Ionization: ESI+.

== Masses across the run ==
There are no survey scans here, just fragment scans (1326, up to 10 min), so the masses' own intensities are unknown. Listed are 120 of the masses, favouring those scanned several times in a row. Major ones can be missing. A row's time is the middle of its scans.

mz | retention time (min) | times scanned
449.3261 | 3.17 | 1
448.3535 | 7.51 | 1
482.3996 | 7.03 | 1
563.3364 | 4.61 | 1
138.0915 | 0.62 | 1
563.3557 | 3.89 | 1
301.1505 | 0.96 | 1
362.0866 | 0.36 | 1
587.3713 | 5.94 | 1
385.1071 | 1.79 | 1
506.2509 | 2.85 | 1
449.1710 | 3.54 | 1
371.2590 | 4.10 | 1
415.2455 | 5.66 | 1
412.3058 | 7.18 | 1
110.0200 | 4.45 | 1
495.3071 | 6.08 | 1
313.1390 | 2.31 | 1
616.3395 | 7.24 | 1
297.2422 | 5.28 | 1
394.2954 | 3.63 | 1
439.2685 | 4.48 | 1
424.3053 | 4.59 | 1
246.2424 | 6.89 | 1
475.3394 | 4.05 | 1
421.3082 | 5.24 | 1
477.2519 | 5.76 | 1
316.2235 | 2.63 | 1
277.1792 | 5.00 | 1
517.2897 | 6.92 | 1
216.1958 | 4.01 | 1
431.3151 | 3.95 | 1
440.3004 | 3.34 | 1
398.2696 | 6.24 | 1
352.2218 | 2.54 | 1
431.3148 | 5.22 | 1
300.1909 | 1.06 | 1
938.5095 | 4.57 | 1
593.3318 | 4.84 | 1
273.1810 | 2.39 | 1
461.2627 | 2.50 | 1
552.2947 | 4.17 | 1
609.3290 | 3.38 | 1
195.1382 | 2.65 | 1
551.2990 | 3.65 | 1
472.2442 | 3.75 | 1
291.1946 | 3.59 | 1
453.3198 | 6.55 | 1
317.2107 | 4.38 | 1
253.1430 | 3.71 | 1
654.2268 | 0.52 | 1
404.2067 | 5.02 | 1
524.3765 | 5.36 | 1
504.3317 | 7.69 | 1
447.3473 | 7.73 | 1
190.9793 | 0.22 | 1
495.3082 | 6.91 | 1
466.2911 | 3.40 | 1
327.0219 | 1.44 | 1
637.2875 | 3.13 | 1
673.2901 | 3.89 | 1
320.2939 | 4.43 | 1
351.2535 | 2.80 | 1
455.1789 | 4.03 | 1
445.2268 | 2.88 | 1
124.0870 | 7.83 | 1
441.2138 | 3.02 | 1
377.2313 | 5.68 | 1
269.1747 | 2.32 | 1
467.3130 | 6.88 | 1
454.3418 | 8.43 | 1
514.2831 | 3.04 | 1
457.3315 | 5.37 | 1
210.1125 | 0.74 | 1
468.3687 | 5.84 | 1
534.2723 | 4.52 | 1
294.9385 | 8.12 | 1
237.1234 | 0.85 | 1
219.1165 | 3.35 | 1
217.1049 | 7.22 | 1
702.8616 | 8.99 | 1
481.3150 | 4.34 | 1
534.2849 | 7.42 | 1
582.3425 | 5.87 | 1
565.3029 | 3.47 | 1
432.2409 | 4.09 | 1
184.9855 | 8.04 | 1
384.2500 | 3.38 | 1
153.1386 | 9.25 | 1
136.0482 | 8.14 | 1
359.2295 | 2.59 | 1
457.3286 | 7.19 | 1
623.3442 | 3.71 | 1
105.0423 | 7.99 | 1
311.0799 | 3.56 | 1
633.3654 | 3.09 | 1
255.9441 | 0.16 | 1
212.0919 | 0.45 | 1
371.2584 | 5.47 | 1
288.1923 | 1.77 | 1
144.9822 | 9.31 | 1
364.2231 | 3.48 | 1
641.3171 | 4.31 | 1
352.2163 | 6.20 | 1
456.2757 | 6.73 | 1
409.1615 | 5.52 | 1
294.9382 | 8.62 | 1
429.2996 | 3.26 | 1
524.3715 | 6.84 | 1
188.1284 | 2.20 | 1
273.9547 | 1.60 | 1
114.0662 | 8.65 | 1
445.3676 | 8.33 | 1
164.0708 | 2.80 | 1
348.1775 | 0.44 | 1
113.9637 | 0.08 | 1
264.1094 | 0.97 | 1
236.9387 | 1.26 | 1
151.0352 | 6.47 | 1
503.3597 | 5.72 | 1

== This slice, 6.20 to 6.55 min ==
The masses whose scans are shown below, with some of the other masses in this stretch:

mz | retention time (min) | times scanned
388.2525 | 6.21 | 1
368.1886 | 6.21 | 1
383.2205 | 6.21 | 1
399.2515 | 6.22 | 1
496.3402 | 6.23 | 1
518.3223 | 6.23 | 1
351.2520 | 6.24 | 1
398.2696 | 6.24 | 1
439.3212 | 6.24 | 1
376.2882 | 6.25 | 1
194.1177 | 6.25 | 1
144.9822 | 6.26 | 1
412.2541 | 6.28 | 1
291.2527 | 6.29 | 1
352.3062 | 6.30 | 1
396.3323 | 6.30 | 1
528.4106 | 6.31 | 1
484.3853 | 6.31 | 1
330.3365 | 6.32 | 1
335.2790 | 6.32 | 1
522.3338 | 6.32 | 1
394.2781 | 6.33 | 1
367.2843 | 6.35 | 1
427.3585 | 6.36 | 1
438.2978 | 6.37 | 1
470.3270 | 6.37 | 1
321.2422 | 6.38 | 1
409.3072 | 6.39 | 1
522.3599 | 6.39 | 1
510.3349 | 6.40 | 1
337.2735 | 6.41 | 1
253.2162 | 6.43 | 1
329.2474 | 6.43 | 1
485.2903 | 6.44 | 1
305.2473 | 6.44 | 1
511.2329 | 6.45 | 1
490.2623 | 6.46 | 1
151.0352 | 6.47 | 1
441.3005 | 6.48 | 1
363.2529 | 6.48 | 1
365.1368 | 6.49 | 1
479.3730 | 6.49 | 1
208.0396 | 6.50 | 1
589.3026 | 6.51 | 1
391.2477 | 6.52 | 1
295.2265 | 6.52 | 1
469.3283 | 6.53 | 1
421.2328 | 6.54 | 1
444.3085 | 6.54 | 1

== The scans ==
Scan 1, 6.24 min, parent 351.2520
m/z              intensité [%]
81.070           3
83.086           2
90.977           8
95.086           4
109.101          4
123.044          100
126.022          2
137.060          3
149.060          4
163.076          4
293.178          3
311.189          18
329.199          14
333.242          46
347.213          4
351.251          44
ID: Best ion formula, uncertain: C19H36NaO4+. Another ion of the same compound would help confirm this.
Peaks:
  109.101 C8H13+
  123.044 C7H7O2+
  351.251 precursor

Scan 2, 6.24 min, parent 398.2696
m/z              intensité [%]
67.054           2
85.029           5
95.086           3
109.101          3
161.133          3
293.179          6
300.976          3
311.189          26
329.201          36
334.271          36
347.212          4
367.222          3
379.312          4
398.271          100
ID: Ion C20H41NNaO3S+, likely [M+Na]+ of C20H41NO3S; structure open. Another ion of the same compound would help confirm this.
Peaks:
  67.054 C5H7+
  85.029 C4H5O2+
  95.086 C7H11+
  109.101 C8H13+
  161.133 C12H17+
  334.271 C19H37NNaO2+ (CH4OS lost)
  398.271 precursor

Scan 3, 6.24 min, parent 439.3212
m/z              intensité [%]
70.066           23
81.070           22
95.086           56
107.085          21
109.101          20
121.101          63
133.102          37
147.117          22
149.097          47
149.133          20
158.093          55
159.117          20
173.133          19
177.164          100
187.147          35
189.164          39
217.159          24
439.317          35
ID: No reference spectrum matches. Formula: undetermined. By mass alone: 173.133 C13H17+, 159.117 C12H15+, 149.133 C11H17+, 149.097 C10H13O+, 147.117 C11H15+, 133.102 C10H13+, 121.101 C9H13+, 109.101 C8H13+, 107.085 C8H11+, 95.086 C7H11+, 81.070 C6H9+, 70.066 C4H8N+.

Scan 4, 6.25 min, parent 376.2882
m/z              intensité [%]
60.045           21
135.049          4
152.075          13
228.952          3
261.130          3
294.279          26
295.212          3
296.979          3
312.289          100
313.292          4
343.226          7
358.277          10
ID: Comes out with scan 2, and together they fit one molecule, C20H41NO3S, as [M+Na]+ there and [M+H]+ here. That would make the ion C20H42NO3S+.
Peaks:
  60.045 C2H6NO+
  152.075 C5H14NO2S+
  294.279 C19H36NO+
  312.289 C19H38NO2+ (CH4OS lost)
  358.277 C20H40NO2S+ (H2O lost)

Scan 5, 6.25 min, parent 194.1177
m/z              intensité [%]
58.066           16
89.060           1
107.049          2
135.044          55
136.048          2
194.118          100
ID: Tentatively (4-carboxyphenyl)methyl-trimethylazanium, C[N+](C)(C)Cc1ccc(C(=O)O)cc1 (C11H16NO2, [M]+).
Peaks:
  58.066 C3H8N+ (C8H8O2 lost)
  107.049 C7H7O+ (C4H9NO lost)
  135.044 C8H7O2+ (C3H9N lost)
  194.118 precursor
Ranked candidates for C11H16NO2 [M]+:
  (4-carboxyphenyl)methyl-trimethylazanium, C[N+](C)(C)Cc1ccc(C(=O)O)cc1 0.58
  (3-carboxyphenyl)methyl-trimethylazanium, C[N+](C)(C)Cc1cccc(C(=O)O)c1 0.06
  something else 0.36

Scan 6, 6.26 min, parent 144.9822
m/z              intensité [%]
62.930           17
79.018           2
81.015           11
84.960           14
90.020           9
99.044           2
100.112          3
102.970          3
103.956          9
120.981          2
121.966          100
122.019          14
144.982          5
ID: Likely inorganic or metal-containing ion.

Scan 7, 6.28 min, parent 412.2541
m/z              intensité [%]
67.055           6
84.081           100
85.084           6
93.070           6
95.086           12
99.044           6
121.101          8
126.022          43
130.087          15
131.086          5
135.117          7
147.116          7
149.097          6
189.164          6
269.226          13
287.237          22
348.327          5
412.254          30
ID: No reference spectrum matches. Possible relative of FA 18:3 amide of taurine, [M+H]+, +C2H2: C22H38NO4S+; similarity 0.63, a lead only. Formula: undetermined. By mass alone: 149.097 C10H13O+, 135.117 C10H15+, 130.087 C6H12NO2+, 121.101 C9H13+, 99.044 C5H7O2+, 95.086 C7H11+, 93.070 C7H9+, 84.081 C5H10N+, 67.055 C5H7+.

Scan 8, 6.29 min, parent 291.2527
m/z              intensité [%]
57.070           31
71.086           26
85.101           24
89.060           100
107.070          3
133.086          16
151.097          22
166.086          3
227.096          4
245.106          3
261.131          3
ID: Likely 2-[2-(2-decoxyethoxy)ethoxy]ethanol, CCCCCCCCCCOCCOCCOCCO or a close isomer (C16H34O4, [M+H]+).
Peaks:
  57.070 C4H9+
  71.086 C5H11+
  85.101 C6H13+
  151.097 C6H15O4+ (C10H20 lost)

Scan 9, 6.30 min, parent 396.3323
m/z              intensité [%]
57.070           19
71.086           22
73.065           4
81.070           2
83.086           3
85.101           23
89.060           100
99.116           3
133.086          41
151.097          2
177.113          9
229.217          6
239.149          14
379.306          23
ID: Tentatively 2-[2-[2-[2-(2-decoxyethoxy)ethoxy]ethoxy]ethoxy]ethanol, CCCCCCCCCCOCCOCCOCCOCCOCCO or a related isomer (C20H42O6, [M+NH4]+).
Peaks:
  57.070 C4H9+
  71.086 C5H11+
  73.065 C4H9O+
  85.101 C6H13+
  89.060 C4H9O2+
  133.086 C6H13O3+
  177.113 C8H17O4+
  239.149 C10H23O6+ (C10H23N lost)
  379.306 C20H43O6+ (NH3 lost)

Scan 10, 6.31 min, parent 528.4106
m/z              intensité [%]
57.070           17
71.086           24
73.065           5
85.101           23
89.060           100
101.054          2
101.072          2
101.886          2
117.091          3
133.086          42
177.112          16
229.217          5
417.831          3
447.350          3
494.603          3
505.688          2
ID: Likely CCCCCCCCCCOCCOCCOCCOCCOCCOCCOCCOCCO or a close isomer (C26H54O9, [M+NH4]+). Likely class: Organooxygen compounds.
Peaks:
  57.070 C4H9+
  71.086 C5H11+
  73.065 C4H9O+
  85.101 C6H13+
  89.060 C4H9O2+
  133.086 C6H13O3+
  177.112 C8H17O4+
  229.217 C14H29O2+

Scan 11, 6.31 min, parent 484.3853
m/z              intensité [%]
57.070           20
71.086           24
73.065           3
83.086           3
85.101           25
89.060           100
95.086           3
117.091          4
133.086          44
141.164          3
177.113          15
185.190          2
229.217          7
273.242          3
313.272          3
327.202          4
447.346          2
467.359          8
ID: Tentatively CCCCCCCCCCOCCOCCOCCOCCOCCOCCOCCO or a related isomer (C24H50O8, [M+NH4]+). Likely class: Organooxygen compounds.
Peaks:
  57.070 C4H9+
  71.086 C5H11+
  85.101 C6H13+
  89.060 C4H9O2+
  133.086 C6H13O3+
  177.113 C8H17O4+
  229.217 C14H29O2+
  467.359 C24H51O8+ (NH3 lost)

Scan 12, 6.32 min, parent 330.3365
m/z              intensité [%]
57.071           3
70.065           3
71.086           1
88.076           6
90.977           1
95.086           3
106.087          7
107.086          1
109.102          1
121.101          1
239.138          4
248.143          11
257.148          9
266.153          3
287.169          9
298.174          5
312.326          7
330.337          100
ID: Best ion formula, uncertain: C20H44NO2+.

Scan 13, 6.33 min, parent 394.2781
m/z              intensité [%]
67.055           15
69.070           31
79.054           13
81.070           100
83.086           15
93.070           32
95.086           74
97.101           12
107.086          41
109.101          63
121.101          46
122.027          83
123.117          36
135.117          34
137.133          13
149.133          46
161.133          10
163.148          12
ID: Tentatively S-geranylgeranyl-cysteine, CC(C)=CCCC(C)=CCCC(C)=CCCC(C)=CCSCC(N)C(=O)O (C23H39NO2S, [M+H]+).
Peaks:
  67.055 C5H7+
  69.070 C5H9+
  79.054 C6H7+
  81.070 C6H9+
  83.086 C6H11+
  93.070 C7H9+
  95.086 C7H11+
  97.101 C7H13+
  107.086 C8H11+
  109.101 C8H13+
  121.101 C9H13+
  122.027 C3H8NO2S+
  123.117 C9H15+
  135.117 C10H15+
  137.133 C10H17+
  149.133 C11H17+
  161.133 C12H17+
  163.148 C12H19+
Ranked candidates for C23H39NO2S [M+H]+:
  S-geranylgeranyl-cysteine, CC(C)=CCCC(C)=CCCC(C)=CCCC(C)=CCSCC(N)C(=O)O 0.59
  CC(C)=CCCC(C)=CCC(C=C(C)CCC=C(C)C)SCC(N)C(=O)O 0.06
  CC(C)=CCCC(C)=CCCC(C)=CCCC(C)=CCNC(CS)C(=O)O 0.05
  CC(C)=CCCC(C)=CCCC(C)=CCCC(C)=CCOC(=O)C(N)CS 0.03
  something else 0.27

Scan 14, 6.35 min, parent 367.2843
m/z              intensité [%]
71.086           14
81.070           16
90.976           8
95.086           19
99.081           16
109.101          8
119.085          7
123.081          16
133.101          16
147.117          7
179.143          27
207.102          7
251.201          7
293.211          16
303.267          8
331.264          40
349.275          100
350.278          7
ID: Ion C22H39O4+, likely [M+H]+ of C22H38O4; structure open.
Peaks:
  71.086 C5H11+
  81.070 C6H9+
  95.086 C7H11+
  99.081 C6H11O+
  109.101 C8H13+
  119.085 C9H11+
  123.081 C8H11O+
  133.101 C10H13+
  147.117 C11H15+
  179.143 C12H19O+ (C10H20O3 lost)
  251.201 C16H27O2+ (C6H12O2 lost)
  293.211 C18H29O3+ (C4H10O lost)
  303.267 C21H35O+ (CH2O2 + H2O lost)
  331.264 C22H35O2+ (2 H2O lost)
  349.275 C22H37O3+ (H2O lost)

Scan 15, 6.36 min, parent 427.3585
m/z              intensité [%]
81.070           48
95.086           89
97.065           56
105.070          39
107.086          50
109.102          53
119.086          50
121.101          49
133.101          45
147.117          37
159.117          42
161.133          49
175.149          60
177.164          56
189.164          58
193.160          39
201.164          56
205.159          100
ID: Level 3: related to the [M+H]+ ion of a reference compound, CC(=CCCC(C)C1CCC2(C)C3=CCC4C(C)(C)C(=O)CCC4(C)C3CCC12C)C(=O)O, with -CO (-27.9949 Da). Likely C29H46O2, observed as [M+H]+. Treat the relationship as a lead only.
Peaks:
  81.070 C6H9+
  95.086 C7H11+
  105.070 C8H9+
  107.086 C8H11+
  109.102 C8H13+
  119.086 C9H11+
  121.101 C9H13+
  133.101 C10H13+
  147.117 C11H15+
  159.117 C12H15+
  161.133 C12H17+
  175.149 C13H19+
  177.164 C13H21+
  189.164 C14H21+
  193.160 C13H21O+
  201.164 C15H21+
  205.159 C14H21O+

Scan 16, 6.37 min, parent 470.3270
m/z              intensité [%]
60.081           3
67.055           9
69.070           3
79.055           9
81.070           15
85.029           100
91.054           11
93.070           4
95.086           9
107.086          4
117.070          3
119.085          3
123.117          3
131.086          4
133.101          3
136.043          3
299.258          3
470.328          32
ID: Ion formula C29H44NO4+; adduct and structure open. Likely class: Fatty Acyls.
Peaks:
  67.055 C5H7+
  79.055 C6H7+
  81.070 C6H9+
  85.029 C4H5O2+
  91.054 C7H7+
  93.070 C7H9+
  95.086 C7H11+
  107.086 C8H11+
  131.086 C10H11+
  470.328 precursor

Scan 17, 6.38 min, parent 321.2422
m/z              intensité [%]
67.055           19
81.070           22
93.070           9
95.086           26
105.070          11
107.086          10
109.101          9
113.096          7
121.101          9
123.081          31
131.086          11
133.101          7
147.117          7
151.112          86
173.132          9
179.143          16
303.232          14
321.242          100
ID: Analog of FA 18:4 ethyl ester; mass difference +15.9949, +O. Ion C20H33O3+, neutral C20H32O3. The scaffold is a hypothesis.
Peaks:
  67.055 C5H7+
  81.070 C6H9+
  93.070 C7H9+
  95.086 C7H11+
  105.070 C8H9+
  107.086 C8H11+
  109.101 C8H13+
  113.096 C7H13O+
  121.101 C9H13+
  123.081 C8H11O+ (C12H22O2 lost)
  131.086 C10H11+ (C10H22O3 lost)
  133.101 C10H13+ (C10H20O3 lost)
  147.117 C11H15+ (C9H18O3 lost)
  151.112 C10H15O+ (C10H18O2 lost)
  173.132 C13H17+ (C7H16O3 lost)
  179.143 C12H19O+ (C8H14O2 lost)
  321.242 precursor

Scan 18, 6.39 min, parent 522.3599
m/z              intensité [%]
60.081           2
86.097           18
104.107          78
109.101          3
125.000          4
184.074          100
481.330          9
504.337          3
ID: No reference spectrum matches. Ranked ion formulas (unconfirmed): C33H48NO4+ 0.15. By mass alone: 104.107 C5H14NO+, 86.097 C5H12N+.

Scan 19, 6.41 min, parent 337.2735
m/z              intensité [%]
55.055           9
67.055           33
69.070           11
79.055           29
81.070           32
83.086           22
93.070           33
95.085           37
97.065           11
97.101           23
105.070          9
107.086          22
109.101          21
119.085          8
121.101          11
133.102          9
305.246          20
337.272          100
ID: Probably MG 18:2, C21H38O4, as [M+H-H2O]+.
Peaks:
  55.055 C4H7+
  67.055 C5H7+
  69.070 C5H9+
  79.055 C6H7+
  81.070 C6H9+
  83.086 C6H11+
  93.070 C7H9+
  95.085 C7H11+
  97.065 C6H9O+
  97.101 C7H13+
  105.070 C8H9+
  107.086 C8H11+
  109.101 C8H13+
  119.085 C9H11+
  121.101 C9H13+
  133.102 C10H13+
  337.272 precursor

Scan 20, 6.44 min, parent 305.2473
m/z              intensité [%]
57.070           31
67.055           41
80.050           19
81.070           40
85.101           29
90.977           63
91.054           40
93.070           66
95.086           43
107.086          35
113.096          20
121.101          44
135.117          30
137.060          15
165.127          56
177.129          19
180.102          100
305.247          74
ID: Ion formula C20H33O2+; adduct and structure open.
Peaks:
  57.070 C4H9+
  67.055 C5H7+
  81.070 C6H9+
  85.101 C6H13+
  91.054 C7H7+
  93.070 C7H9+
  95.086 C7H11+
  107.086 C8H11+ (C12H22O2 lost)
  113.096 C7H13O+ (C13H20O lost)
  121.101 C9H13+ (C11H20O2 lost)
  135.117 C10H15+ (C10H18O2 lost)
  137.060 C8H9O2+ (C12H24 lost)
  165.127 C11H17O+ (C9H16O lost)
  177.129 C12H17O+ (C8H16O lost)
  305.247 precursor

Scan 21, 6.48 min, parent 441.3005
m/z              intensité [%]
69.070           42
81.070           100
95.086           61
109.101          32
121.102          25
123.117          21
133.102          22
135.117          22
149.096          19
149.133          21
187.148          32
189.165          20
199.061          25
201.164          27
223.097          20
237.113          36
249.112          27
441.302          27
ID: Ion C28H41O4+, likely [M+H]+ of C28H40O4; structure open.
Peaks:
  69.070 C5H9+
  81.070 C6H9+
  95.086 C7H11+
  109.101 C8H13+
  121.102 C9H13+
  123.117 C9H15+
  133.102 C10H13+
  135.117 C10H15+
  149.096 C10H13O+
  149.133 C11H17+
  187.148 C14H19+
  189.165 C14H21+
  201.164 C15H21+
  223.097 C12H15O4+
  237.113 C13H17O4+
  249.112 C14H17O4+ (C14H24 lost)
  441.302 precursor
Ranked candidates for C28H40O4 [M+H]+:
  CC(C)=CCCC(C)=CCC1(CC=C(C)C)C(=O)C(CC=C(C)C)=C(O)C(C(=O)O)=C1C 0.05
  CC(=O)C1=C(O)C2(CC=C(C)C)CC(CC=C(C)C)C(C)(C)C(CC=C(C)C)(C1=O)C2=O 0.04
  CC(C)=CCC(=O)C1=C(O)C2(C)CC(CC=C(C)C)C(C)(C)C(CC=C(C)C)(C1=O)C2=O 0.04
  CC(=O)c1c(O)cc(OCC=C(C)CCC=C(C)C)c(CC=C(C)CCC=C(C)C)c1O 0.03
  something else 0.84

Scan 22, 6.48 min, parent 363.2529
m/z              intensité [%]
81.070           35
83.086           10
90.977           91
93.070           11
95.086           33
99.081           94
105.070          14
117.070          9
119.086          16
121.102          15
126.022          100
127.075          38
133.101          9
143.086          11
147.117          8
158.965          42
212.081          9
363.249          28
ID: Best ion formula, uncertain: C22H35O4+.
Peaks:
  81.070 C6H9+
  83.086 C6H11+
  93.070 C7H9+
  95.086 C7H11+
  99.081 C6H11O+
  105.070 C8H9+
  117.070 C9H9+
  119.086 C9H11+
  121.102 C9H13+
  127.075 C7H11O2+
  133.101 C10H13+
  143.086 C11H11+
  147.117 C11H15+

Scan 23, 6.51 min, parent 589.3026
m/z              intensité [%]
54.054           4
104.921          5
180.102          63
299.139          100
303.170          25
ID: Ion formula C33H41N4O6+; adduct and structure open. Likely class: Tetrapyrroles and derivatives.
Peaks:
  180.102 C10H14NO2+
  299.139 C17H19N2O3+
  303.170 C17H23N2O3+

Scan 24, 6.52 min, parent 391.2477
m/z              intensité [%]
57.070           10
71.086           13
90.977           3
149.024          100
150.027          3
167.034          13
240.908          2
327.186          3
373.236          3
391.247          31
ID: Ion C23H35O5+; neutral C23H34O5, RDBE 7; structure open.
Peaks:
  57.070 C4H9+
  71.086 C5H11+
  149.024 C8H5O3+
  167.034 C8H7O4+
  391.247 precursor

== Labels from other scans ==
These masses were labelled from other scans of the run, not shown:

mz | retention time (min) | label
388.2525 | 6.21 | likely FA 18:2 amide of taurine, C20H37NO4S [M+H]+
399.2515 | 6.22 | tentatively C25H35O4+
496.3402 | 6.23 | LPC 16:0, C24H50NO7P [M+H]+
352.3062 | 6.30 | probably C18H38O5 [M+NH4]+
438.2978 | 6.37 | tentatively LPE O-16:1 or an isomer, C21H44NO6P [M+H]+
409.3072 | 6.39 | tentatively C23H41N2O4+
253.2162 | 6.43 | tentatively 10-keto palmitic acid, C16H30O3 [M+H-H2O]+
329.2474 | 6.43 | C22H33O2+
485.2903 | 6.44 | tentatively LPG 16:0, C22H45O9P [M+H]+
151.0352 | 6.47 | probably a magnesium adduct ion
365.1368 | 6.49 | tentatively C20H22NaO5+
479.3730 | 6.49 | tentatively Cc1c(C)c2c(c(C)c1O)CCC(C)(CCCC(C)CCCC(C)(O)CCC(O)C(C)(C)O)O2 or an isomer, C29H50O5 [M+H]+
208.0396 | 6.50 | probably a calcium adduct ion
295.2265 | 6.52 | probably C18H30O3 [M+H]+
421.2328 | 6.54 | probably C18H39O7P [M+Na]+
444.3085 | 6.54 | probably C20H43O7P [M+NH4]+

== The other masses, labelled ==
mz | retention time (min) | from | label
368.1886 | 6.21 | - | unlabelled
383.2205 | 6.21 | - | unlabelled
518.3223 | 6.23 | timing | probably [M+Na]+ of the molecule that gives 496.3402 (LPC 16:0)
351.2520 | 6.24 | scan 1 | tentatively C19H36NaO4+
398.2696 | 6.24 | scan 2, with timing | probably [M+Na]+ of the molecule that gives 376.2882 (C20H41NO3S)
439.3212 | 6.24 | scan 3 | unlabelled
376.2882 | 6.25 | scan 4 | probably C20H41NO3S [M+H]+
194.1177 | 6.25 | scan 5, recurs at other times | tentatively (4-carboxyphenyl)methyl-trimethylazanium, C11H16NO2 [M]+, usually a lab contaminant (perhaps background, or a peak's tail)
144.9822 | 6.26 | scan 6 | probably an inorganic or metal-containing ion
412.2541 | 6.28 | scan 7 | unlabelled
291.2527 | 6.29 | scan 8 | likely 2-[2-(2-decoxyethoxy)ethoxy]ethanol or an isomer, C16H34O4 [M+H]+, usually a lab contaminant
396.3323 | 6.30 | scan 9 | tentatively 2-[2-[2-[2-(2-decoxyethoxy)ethoxy]ethoxy]ethoxy]ethanol or an isomer, C20H42O6 [M+NH4]+, usually a lab contaminant
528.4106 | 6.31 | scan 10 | likely CCCCCCCCCCOCCOCCOCCOCCOCCOCCOCCOCCO or an isomer, C26H54O9 [M+NH4]+, usually a lab contaminant
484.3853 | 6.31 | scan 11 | tentatively CCCCCCCCCCOCCOCCOCCOCCOCCOCCOCCO or an isomer, C24H50O8 [M+NH4]+, usually a lab contaminant
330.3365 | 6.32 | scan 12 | tentatively C20H44NO2+
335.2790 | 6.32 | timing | probably [M+H]+ of the molecule that gives 352.3062 (C18H38O5)
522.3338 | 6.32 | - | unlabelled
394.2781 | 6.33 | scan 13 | tentatively S-geranylgeranyl-cysteine, C23H39NO2S [M+H]+
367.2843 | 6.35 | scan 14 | probably C22H38O4 [M+H]+
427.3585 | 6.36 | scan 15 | probably C29H46O2 [M+H]+
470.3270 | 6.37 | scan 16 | C29H44NO4+
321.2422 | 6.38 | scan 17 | C20H33O3+
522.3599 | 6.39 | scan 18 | unlabelled
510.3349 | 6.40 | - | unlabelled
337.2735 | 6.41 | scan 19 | likely MG 18:2, C21H38O4 [M+H-H2O]+
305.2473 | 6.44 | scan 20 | C20H33O2+
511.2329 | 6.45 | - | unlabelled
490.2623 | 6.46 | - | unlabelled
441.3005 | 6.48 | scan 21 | probably C28H40O4 [M+H]+
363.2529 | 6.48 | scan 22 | tentatively C22H35O4+
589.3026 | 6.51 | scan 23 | C33H41N4O6+
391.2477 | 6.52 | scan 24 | C23H35O5+
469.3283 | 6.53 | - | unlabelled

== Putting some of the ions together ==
- At 6.23 min, 2 masses probably come from one molecule, LPC 16:0 (C24H50NO7P): 496.3402 [M+H]+ and 518.3223 [M+Na]+.
- At 6.25 min, 2 masses probably come from one molecule, C20H41NO3S: 376.2882 [M+H]+ and 398.2696 [M+Na]+.
- At 6.30 min, 2 masses probably come from one molecule, C18H38O5: 352.3062 [M+NH4]+ and 335.2790 [M+H]+.